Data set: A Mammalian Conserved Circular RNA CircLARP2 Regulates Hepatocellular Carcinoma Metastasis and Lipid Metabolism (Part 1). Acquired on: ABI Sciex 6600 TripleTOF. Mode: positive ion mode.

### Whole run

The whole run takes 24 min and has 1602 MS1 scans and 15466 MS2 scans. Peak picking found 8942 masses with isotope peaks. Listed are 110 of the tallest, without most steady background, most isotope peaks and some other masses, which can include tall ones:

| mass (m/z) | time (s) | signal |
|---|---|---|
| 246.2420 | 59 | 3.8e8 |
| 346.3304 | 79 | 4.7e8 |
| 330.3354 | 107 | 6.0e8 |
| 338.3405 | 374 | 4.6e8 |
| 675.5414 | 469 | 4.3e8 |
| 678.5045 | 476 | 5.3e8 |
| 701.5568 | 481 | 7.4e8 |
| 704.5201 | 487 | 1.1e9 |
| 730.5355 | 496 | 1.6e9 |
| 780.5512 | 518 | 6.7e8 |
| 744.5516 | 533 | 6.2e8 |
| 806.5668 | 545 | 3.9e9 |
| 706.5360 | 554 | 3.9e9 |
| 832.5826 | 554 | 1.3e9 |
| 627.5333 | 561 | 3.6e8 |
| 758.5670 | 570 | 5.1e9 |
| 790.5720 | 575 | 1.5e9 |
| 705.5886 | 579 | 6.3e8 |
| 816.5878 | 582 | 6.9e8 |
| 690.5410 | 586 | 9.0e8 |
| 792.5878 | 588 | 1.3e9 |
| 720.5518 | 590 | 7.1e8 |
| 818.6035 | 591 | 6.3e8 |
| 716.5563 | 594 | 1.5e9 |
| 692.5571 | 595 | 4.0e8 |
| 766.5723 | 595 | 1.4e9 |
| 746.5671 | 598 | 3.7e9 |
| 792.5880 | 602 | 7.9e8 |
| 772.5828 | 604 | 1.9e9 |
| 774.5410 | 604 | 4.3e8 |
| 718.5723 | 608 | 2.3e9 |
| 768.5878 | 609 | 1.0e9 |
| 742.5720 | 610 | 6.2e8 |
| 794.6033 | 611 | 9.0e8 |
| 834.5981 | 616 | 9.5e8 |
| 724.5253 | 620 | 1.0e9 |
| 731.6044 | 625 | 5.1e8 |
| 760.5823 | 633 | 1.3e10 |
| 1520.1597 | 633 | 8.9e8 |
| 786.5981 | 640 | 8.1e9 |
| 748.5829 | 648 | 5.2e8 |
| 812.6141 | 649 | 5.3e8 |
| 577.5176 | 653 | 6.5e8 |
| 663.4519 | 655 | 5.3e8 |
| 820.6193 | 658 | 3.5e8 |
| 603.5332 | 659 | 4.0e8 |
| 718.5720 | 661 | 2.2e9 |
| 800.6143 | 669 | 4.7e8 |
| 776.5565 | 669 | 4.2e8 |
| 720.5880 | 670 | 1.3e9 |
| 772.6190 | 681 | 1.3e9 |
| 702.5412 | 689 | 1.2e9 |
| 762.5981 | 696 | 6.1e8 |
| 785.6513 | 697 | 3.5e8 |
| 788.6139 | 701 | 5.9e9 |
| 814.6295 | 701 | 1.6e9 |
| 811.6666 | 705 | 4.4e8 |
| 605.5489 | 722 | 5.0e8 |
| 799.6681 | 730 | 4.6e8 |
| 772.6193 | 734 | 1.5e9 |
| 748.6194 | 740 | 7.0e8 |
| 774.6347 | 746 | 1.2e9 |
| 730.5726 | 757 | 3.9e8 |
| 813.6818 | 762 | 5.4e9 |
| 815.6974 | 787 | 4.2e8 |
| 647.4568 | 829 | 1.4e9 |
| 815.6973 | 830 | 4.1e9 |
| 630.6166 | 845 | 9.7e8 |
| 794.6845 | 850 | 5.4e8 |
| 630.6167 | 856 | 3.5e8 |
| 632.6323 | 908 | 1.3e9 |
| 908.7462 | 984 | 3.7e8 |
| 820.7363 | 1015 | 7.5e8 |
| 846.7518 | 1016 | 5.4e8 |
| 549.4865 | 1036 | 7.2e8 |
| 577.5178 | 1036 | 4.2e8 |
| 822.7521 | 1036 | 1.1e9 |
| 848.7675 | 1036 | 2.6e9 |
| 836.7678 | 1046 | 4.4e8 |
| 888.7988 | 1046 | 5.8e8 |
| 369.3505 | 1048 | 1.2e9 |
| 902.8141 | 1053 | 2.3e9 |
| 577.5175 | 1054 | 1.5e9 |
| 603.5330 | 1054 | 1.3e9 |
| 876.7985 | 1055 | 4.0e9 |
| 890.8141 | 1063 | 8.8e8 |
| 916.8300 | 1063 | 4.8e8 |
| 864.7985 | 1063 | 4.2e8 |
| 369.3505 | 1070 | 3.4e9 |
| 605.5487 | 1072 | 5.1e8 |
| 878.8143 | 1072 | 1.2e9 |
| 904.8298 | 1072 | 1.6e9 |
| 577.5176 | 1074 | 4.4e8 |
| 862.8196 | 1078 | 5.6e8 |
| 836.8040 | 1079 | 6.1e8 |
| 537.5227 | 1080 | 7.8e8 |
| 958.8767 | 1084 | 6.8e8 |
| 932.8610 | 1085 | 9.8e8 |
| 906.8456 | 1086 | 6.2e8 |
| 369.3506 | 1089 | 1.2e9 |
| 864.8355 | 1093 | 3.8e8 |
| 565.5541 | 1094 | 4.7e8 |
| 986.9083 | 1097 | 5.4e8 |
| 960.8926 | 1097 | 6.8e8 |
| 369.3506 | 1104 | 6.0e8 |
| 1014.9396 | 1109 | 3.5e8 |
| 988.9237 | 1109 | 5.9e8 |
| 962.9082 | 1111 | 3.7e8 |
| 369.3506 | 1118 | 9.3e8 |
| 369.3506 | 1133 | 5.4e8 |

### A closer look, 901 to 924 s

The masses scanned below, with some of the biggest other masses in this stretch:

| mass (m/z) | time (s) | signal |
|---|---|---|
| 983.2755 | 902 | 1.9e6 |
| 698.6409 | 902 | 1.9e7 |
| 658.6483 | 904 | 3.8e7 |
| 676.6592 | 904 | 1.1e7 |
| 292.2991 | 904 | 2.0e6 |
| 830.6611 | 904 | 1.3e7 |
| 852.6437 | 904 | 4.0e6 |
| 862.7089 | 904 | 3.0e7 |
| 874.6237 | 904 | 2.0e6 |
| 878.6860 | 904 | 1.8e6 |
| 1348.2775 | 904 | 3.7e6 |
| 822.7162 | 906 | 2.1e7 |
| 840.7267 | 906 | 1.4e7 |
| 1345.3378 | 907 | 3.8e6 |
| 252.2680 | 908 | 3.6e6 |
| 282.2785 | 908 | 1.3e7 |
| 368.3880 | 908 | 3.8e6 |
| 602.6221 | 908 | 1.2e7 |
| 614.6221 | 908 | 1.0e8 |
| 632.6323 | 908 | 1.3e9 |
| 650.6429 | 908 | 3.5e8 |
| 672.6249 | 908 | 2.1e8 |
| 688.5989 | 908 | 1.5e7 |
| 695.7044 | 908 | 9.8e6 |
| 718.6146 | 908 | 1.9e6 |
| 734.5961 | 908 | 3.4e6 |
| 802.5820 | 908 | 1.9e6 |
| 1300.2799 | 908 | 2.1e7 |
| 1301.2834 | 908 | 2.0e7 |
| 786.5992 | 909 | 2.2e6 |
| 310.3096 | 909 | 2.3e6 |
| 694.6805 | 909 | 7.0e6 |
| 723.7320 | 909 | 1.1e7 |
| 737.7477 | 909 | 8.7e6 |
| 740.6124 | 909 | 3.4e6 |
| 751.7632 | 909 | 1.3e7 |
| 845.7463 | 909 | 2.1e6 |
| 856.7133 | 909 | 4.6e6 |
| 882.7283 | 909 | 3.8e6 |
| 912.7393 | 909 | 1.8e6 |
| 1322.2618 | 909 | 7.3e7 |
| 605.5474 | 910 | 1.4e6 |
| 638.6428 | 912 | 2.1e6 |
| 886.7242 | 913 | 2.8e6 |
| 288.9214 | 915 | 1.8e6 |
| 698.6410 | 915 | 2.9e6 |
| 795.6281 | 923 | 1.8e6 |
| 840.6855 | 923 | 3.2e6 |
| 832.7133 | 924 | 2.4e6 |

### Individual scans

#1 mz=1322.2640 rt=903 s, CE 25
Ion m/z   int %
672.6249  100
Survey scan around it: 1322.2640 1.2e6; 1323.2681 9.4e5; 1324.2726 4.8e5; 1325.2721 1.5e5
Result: Ion formula C84H166N2NaO6+; adduct and structure open. This ion alone may not settle the call. Some main peaks are unassigned, so the spectrum may be mixed.

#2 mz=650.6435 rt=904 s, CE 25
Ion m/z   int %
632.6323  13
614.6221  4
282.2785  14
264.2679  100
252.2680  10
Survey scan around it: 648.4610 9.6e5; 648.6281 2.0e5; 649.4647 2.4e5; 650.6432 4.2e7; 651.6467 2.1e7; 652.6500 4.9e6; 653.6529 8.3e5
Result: The fragments point to ceramide: Cer 18:1;O2/24:0, C42H83NO3, [M+H]+.
Peaks:
  632.6323 = C42H82NO2+ (H2O lost)
  282.2785 = C18H36NO+
  264.2679 = C18H34N+
  252.2680 = C17H34N+

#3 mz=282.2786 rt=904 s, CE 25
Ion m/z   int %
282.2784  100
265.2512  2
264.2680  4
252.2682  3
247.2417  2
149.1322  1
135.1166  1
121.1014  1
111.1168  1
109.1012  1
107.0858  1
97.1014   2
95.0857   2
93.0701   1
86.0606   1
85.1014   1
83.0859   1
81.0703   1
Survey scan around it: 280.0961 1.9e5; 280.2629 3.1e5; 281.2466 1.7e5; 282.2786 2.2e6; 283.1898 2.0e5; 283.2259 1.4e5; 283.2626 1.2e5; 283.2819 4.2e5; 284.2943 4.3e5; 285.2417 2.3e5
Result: Ion formula C18H36NO+; adduct and structure open. Confidence 1.00.
Peaks:
  282.2784 = C18H36NO+ precursor
  264.2680 = C18H34N+ (H2O lost)
  252.2682 = C17H34N+ (CH2O lost)
  247.2417 = C18H31+ (H2O + NH3 lost)
  149.1322 = C11H17+
  135.1166 = C10H15+
  121.1014 = C9H13+
  111.1168 = C8H15+
  109.1012 = C8H13+
  107.0858 = C8H11+
  97.1014 = C7H13+
  95.0857 = C7H11+
  93.0701 = C7H9+
  86.0606 = C4H8NO+
  85.1014 = C6H13+
  83.0859 = C6H11+
  81.0703 = C6H9+

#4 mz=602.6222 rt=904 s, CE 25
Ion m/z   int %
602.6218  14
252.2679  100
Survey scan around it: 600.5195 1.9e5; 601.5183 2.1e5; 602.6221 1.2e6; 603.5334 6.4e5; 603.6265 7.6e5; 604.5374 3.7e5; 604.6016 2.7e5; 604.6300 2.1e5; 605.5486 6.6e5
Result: Ion formula C41H80NO+; adduct and structure open. This ion alone may not settle the call. Confidence 0.93.
Peaks:
  602.6218 = C41H80NO+ precursor
  252.2679 = C17H34N+

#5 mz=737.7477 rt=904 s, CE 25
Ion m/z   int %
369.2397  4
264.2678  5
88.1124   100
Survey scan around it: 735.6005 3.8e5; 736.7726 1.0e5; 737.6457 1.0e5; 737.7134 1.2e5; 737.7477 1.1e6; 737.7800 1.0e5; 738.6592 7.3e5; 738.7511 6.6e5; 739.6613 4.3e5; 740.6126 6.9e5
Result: Formula candidates: C47H97N2O3+ 0.83. Top candidate: [M+H]+ of C47H96N2O3. Under C47H97N2O3+: fragments: 264.2678 C18H34N+, 88.1124 C5H14N+.

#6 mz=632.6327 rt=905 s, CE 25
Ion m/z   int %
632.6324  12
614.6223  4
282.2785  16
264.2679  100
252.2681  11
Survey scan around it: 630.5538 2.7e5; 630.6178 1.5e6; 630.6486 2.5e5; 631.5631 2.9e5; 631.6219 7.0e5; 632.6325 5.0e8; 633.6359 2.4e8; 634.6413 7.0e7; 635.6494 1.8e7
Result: Appears at about the same time as scan 2, and the two masses fit one molecule, C42H83NO3, as [M+H]+ there and [M+H-H2O]+ here. So this ion is probably C42H82NO2+.
Peaks:
  632.6324 = C42H82NO2+ precursor
  282.2785 = C18H36NO+
  264.2679 = C18H34N+
  252.2681 = C17H34N+

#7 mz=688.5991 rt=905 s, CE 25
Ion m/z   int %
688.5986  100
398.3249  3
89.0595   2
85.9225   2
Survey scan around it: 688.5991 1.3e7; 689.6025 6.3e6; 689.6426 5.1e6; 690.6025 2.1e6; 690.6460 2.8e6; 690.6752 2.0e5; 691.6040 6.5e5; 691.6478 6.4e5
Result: Elutes with scan 2, and together they fit one molecule, C42H83NO3, as [M+H]+ there and [M+K]+ here. The ion is then C42H83KNO3+.

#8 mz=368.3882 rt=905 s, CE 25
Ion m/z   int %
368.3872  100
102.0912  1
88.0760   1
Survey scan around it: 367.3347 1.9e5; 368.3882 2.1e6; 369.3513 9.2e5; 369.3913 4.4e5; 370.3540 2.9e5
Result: Ion C24H50NO+, likely [M+H]+ of C24H49NO; structure open. Confidence 0.98.
Peaks:
  368.3872 = C24H50NO+ precursor
  102.0912 = C5H12NO+
  88.0760 = C4H10NO+
Chance of each structure for C24H49NO [M+H]+:
  tetracosanamide, CCCCCCCCCCCCCCCCCCCCCCCC(N)=O, p=0.07
  4-icosylmorpholine, CCCCCCCCCCCCCCCCCCCCN1CCOCC1, p=0.05
  none of these, p=0.88

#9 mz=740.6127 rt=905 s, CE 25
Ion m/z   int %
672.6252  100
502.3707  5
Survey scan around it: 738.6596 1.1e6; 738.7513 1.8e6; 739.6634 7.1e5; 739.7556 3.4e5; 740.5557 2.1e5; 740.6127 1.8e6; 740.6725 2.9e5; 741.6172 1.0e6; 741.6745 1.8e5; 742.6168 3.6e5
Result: Formula candidates: C42H82N3O7+ 0.11.

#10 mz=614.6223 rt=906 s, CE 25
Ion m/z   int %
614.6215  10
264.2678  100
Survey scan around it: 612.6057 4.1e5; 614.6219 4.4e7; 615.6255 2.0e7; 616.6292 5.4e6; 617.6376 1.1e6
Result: Comes out with scan 2, and the two masses fit one molecule, C42H83NO3, as [M+H]+ there and [M+H-2H2O]+ here. Likely the lipid Cer 42:1;O2 (C42H83NO3, [M+H-2H2O]+). Confidence 0.88.
Peaks:
  614.6215 = C42H80NO+ precursor
  264.2678 = C18H34N+

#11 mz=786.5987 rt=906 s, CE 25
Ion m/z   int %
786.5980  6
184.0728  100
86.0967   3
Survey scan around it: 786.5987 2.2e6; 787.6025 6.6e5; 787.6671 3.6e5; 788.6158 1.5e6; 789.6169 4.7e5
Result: Ion formula C44H85NO8P+; adduct and structure open. Confidence 1.00.
Peaks:
  786.5980 = C44H85NO8P+ precursor
  184.0728 = C5H15NO4P+

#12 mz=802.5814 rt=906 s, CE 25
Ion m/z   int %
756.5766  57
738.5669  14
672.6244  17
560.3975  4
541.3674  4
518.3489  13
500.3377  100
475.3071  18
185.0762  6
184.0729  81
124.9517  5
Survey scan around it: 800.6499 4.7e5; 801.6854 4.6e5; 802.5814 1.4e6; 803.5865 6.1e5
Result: Neutral losses: CH2O2 to 756.5766, CH2O2 + H2O to 738.5669.

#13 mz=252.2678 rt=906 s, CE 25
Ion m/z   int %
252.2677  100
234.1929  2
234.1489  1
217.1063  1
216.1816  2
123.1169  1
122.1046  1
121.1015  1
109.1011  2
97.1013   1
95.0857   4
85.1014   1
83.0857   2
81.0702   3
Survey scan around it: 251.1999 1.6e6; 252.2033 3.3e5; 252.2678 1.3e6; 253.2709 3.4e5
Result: Ion formula C17H34N+; adduct and structure open. Confidence 0.99.
Peaks:
  252.2677 = C17H34N+ precursor
  123.1169 = C9H15+
  121.1015 = C9H13+
  109.1011 = C8H13+
  97.1013 = C7H13+
  95.0857 = C7H11+
  85.1014 = C6H13+
  83.0857 = C6H11+
  81.0702 = C6H9+

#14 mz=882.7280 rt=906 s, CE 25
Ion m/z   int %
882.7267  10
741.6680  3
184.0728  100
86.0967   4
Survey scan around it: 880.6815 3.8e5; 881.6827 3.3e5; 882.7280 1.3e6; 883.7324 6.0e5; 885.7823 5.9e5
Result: [M+H]+ of PC O-44:3, C52H100NO7P (rule-based lipid annotation).
Peaks:
  882.7267 = C52H101NO7P+ precursor
  184.0728 = C5H15NO4P+

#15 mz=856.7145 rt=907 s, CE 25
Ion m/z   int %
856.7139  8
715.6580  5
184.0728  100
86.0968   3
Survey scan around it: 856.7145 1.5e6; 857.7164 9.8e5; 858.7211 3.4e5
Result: Level 3: PC O-42:2 | C50H98NO7P | [M+H]+.
Peaks:
  856.7139 = C50H99NO7P+ precursor
  715.6580 = C47H87O4+
  184.0728 = C5H15NO4P+

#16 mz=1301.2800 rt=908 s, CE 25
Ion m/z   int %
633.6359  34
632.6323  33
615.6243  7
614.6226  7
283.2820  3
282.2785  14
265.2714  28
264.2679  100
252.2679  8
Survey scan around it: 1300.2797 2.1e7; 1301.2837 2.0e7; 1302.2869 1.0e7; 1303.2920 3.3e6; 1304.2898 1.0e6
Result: Ion formula C84H167N2O6+; adduct and structure open. The selected precursor is its M+1 isotope peak. Confidence 0.94.

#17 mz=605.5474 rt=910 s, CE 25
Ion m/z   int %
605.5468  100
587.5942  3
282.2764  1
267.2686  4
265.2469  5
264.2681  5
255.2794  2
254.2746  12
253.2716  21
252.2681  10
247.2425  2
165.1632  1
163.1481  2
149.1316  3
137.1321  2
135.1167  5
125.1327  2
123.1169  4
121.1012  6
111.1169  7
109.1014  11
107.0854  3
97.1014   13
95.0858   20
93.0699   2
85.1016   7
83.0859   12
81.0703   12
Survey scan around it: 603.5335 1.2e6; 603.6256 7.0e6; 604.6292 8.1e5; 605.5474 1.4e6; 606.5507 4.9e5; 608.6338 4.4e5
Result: Small ions: 163.1481 C12H19+, 137.1321 C10H17+, 135.1167 C10H15+, 125.1327 C9H17+, 123.1169 C9H15+, 121.1012 C9H13+, 111.1169 C8H15+, 109.1014 C8H13+, 107.0854 C8H11+, 97.1014 C7H13+, 95.0858 C7H11+, 93.0699 C7H9+, 85.1016 C6H13+, 83.0859 C6H11+, 81.0703 C6H9+.

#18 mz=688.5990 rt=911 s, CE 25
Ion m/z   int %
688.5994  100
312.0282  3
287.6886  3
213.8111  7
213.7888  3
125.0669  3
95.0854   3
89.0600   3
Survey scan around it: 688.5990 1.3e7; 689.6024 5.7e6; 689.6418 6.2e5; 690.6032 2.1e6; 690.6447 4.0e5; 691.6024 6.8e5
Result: Appears at about the same time as scan 2, and together they fit one molecule, C42H83NO3, as [M+H]+ there and [M+K]+ here. The ion is then C42H83KNO3+.

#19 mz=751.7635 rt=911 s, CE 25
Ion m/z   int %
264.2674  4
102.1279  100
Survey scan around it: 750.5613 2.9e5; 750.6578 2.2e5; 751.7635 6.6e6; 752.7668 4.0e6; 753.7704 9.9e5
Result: Small ions: 102.1279 C6H16N+. Formula candidates: C48H99N2O3+ 0.61. Top candidate: [M+H]+ of C48H98N2O3.

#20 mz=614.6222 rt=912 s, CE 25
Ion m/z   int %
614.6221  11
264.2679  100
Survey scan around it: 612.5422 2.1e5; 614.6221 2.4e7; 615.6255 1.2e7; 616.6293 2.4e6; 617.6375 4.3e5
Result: Elutes with scan 2, and the two masses fit one molecule, C42H83NO3, as [M+H]+ there and [M+H-2H2O]+ here. Likely the lipid Cer 42:1;O2 (C42H83NO3, [M+H-2H2O]+). Confidence 0.88.
Peaks:
  614.6221 = C42H80NO+ precursor
  264.2679 = C18H34N+

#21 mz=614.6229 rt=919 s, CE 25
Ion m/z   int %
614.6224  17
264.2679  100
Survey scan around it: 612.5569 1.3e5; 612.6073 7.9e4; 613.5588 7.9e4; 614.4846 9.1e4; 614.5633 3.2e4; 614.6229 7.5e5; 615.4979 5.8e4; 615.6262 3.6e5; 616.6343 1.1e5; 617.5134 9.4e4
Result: This mass peaks at the same time as that of scan 2, and together they fit one molecule, C42H83NO3, as [M+H]+ there and [M+H-2H2O]+ here. Likely the lipid Cer 42:1;O2 (C42H83NO3, [M+H-2H2O]+). This scan alone may not settle the call. Confidence 0.82.
Peaks:
  614.6224 = C42H80NO+ precursor
  264.2679 = C18H34N+

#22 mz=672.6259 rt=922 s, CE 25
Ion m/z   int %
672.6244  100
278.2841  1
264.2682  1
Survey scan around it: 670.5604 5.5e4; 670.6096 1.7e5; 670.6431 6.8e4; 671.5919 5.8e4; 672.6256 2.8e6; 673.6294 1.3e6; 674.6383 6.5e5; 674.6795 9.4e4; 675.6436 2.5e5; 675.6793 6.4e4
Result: This mass peaks at the same time as that of scan 2, and the two masses fit one molecule, C42H83NO3, as [M+H]+ there and [M+Na]+ here. Tentatively the lipid Cer 42:1;O2 (C42H83NO3, [M+Na]+). This ion alone may not settle the call. Confidence 0.56.
Peaks:
  672.6244 = C42H83NNaO3+ precursor
  278.2841 = C19H36N+
  264.2682 = C18H34N+

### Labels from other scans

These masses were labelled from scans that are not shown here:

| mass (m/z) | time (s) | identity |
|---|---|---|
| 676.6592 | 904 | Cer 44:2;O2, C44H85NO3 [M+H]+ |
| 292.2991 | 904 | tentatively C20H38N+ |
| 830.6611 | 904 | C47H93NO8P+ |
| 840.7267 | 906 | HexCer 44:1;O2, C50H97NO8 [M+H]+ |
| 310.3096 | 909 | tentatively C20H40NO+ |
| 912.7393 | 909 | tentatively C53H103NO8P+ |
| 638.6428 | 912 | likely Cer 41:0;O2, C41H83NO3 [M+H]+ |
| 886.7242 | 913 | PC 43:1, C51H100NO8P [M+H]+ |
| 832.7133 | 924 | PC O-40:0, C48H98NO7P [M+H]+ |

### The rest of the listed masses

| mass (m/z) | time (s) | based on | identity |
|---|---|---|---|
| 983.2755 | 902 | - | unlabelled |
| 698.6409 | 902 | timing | probably [M+Na]+ of the molecule that gives 676.6592 (Cer 44:2;O2) |
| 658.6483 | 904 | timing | probably [M+H-H2O]+ of the molecule that gives 676.6592 (Cer 44:2;O2) |
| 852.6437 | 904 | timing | probably [M+Na]+ of the molecule that gives 830.6611 (C47H92NO8P) |
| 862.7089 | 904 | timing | probably [M+Na]+ of the molecule that gives 840.7267 (HexCer 44:1;O2) |
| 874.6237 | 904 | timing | probably [M+2Na-H]+ of the molecule that gives 830.6611 (C47H92NO8P) |
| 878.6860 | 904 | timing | probably [M+K]+ of the molecule that gives 840.7267 (HexCer 44:1;O2) |
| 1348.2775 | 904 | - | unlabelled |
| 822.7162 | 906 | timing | probably [M+H-H2O]+ of the molecule that gives 840.7267 (HexCer 44:1;O2) |
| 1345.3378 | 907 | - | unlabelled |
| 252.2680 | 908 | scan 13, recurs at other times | C17H34N+ (perhaps background, or a peak's tail) |
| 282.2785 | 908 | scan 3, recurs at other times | C18H36NO+ (perhaps background, or a peak's tail) |
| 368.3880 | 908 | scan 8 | probably C24H49NO [M+H]+ |
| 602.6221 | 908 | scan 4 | probably C41H80NO+ |
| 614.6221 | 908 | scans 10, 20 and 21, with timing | probably [M+H-2H2O]+ of the molecule that gives 650.6429 (Cer 18:1;O2/24:0) |
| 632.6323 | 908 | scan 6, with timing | probably [M+H-H2O]+ of the molecule that gives 650.6429 (Cer 18:1;O2/24:0) |
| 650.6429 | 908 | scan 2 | Cer 18:1;O2/24:0, C42H83NO3 [M+H]+ |
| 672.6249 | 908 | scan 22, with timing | probably [M+Na]+ of the molecule that gives 650.6429 (Cer 18:1;O2/24:0) |
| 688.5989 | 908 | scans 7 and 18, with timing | probably [M+K]+ of the molecule that gives 650.6429 (Cer 18:1;O2/24:0) |
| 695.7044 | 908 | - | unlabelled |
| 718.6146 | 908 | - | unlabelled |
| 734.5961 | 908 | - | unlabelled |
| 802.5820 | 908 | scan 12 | unlabelled |
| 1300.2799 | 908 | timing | probably [2M+H]+ of the molecule that gives 650.6429 (Cer 18:1;O2/24:0) |
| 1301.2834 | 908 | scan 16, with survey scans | probably an isotope peak of 1300.2799 |
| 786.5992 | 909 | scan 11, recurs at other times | C44H85NO8P+ (perhaps background, or a peak's tail) |
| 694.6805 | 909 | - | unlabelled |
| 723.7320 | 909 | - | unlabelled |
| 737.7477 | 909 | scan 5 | unlabelled |
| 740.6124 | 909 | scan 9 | unlabelled |
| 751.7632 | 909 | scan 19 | unlabelled |
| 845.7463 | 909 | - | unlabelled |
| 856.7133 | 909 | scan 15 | PC O-42:2, C50H98NO7P [M+H]+ |
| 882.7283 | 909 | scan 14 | PC O-44:3, C52H100NO7P [M+H]+ |
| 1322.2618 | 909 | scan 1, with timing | probably [2M+Na]+ of the molecule that gives 650.6429 (Cer 18:1;O2/24:0) |
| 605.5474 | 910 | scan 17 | unlabelled |
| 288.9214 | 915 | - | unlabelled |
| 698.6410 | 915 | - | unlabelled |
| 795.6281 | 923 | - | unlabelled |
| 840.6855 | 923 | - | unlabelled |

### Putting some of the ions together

- At 904 s, 3 masses probably come from one molecule, Cer 44:2;O2 (C44H85NO3): 676.6592 [M+H]+, 698.6409 [M+Na]+ and 658.6483 [M+H-H2O]+.
- At 904 s, 3 masses probably come from one molecule, C47H92NO8P: 830.6611 [M+H]+, 852.6437 [M+Na]+ and 874.6237 [M+2Na-H]+.
- At 906 s, 4 masses probably come from one molecule, HexCer 44:1;O2 (C50H97NO8): 840.7267 [M+H]+, 862.7089 [M+Na]+, 878.6860 [M+K]+ and 822.7162 [M+H-H2O]+.
- At 908 s, 7 masses probably come from one molecule, Cer 18:1;O2/24:0 (C42H83NO3): 650.6429 [M+H]+, 672.6249 [M+Na]+, 688.5989 [M+K]+, 632.6323 [M+H-H2O]+, 614.6221 [M+H-2H2O]+, 1300.2799 [2M+H]+ and 1322.2618 [2M+Na]+.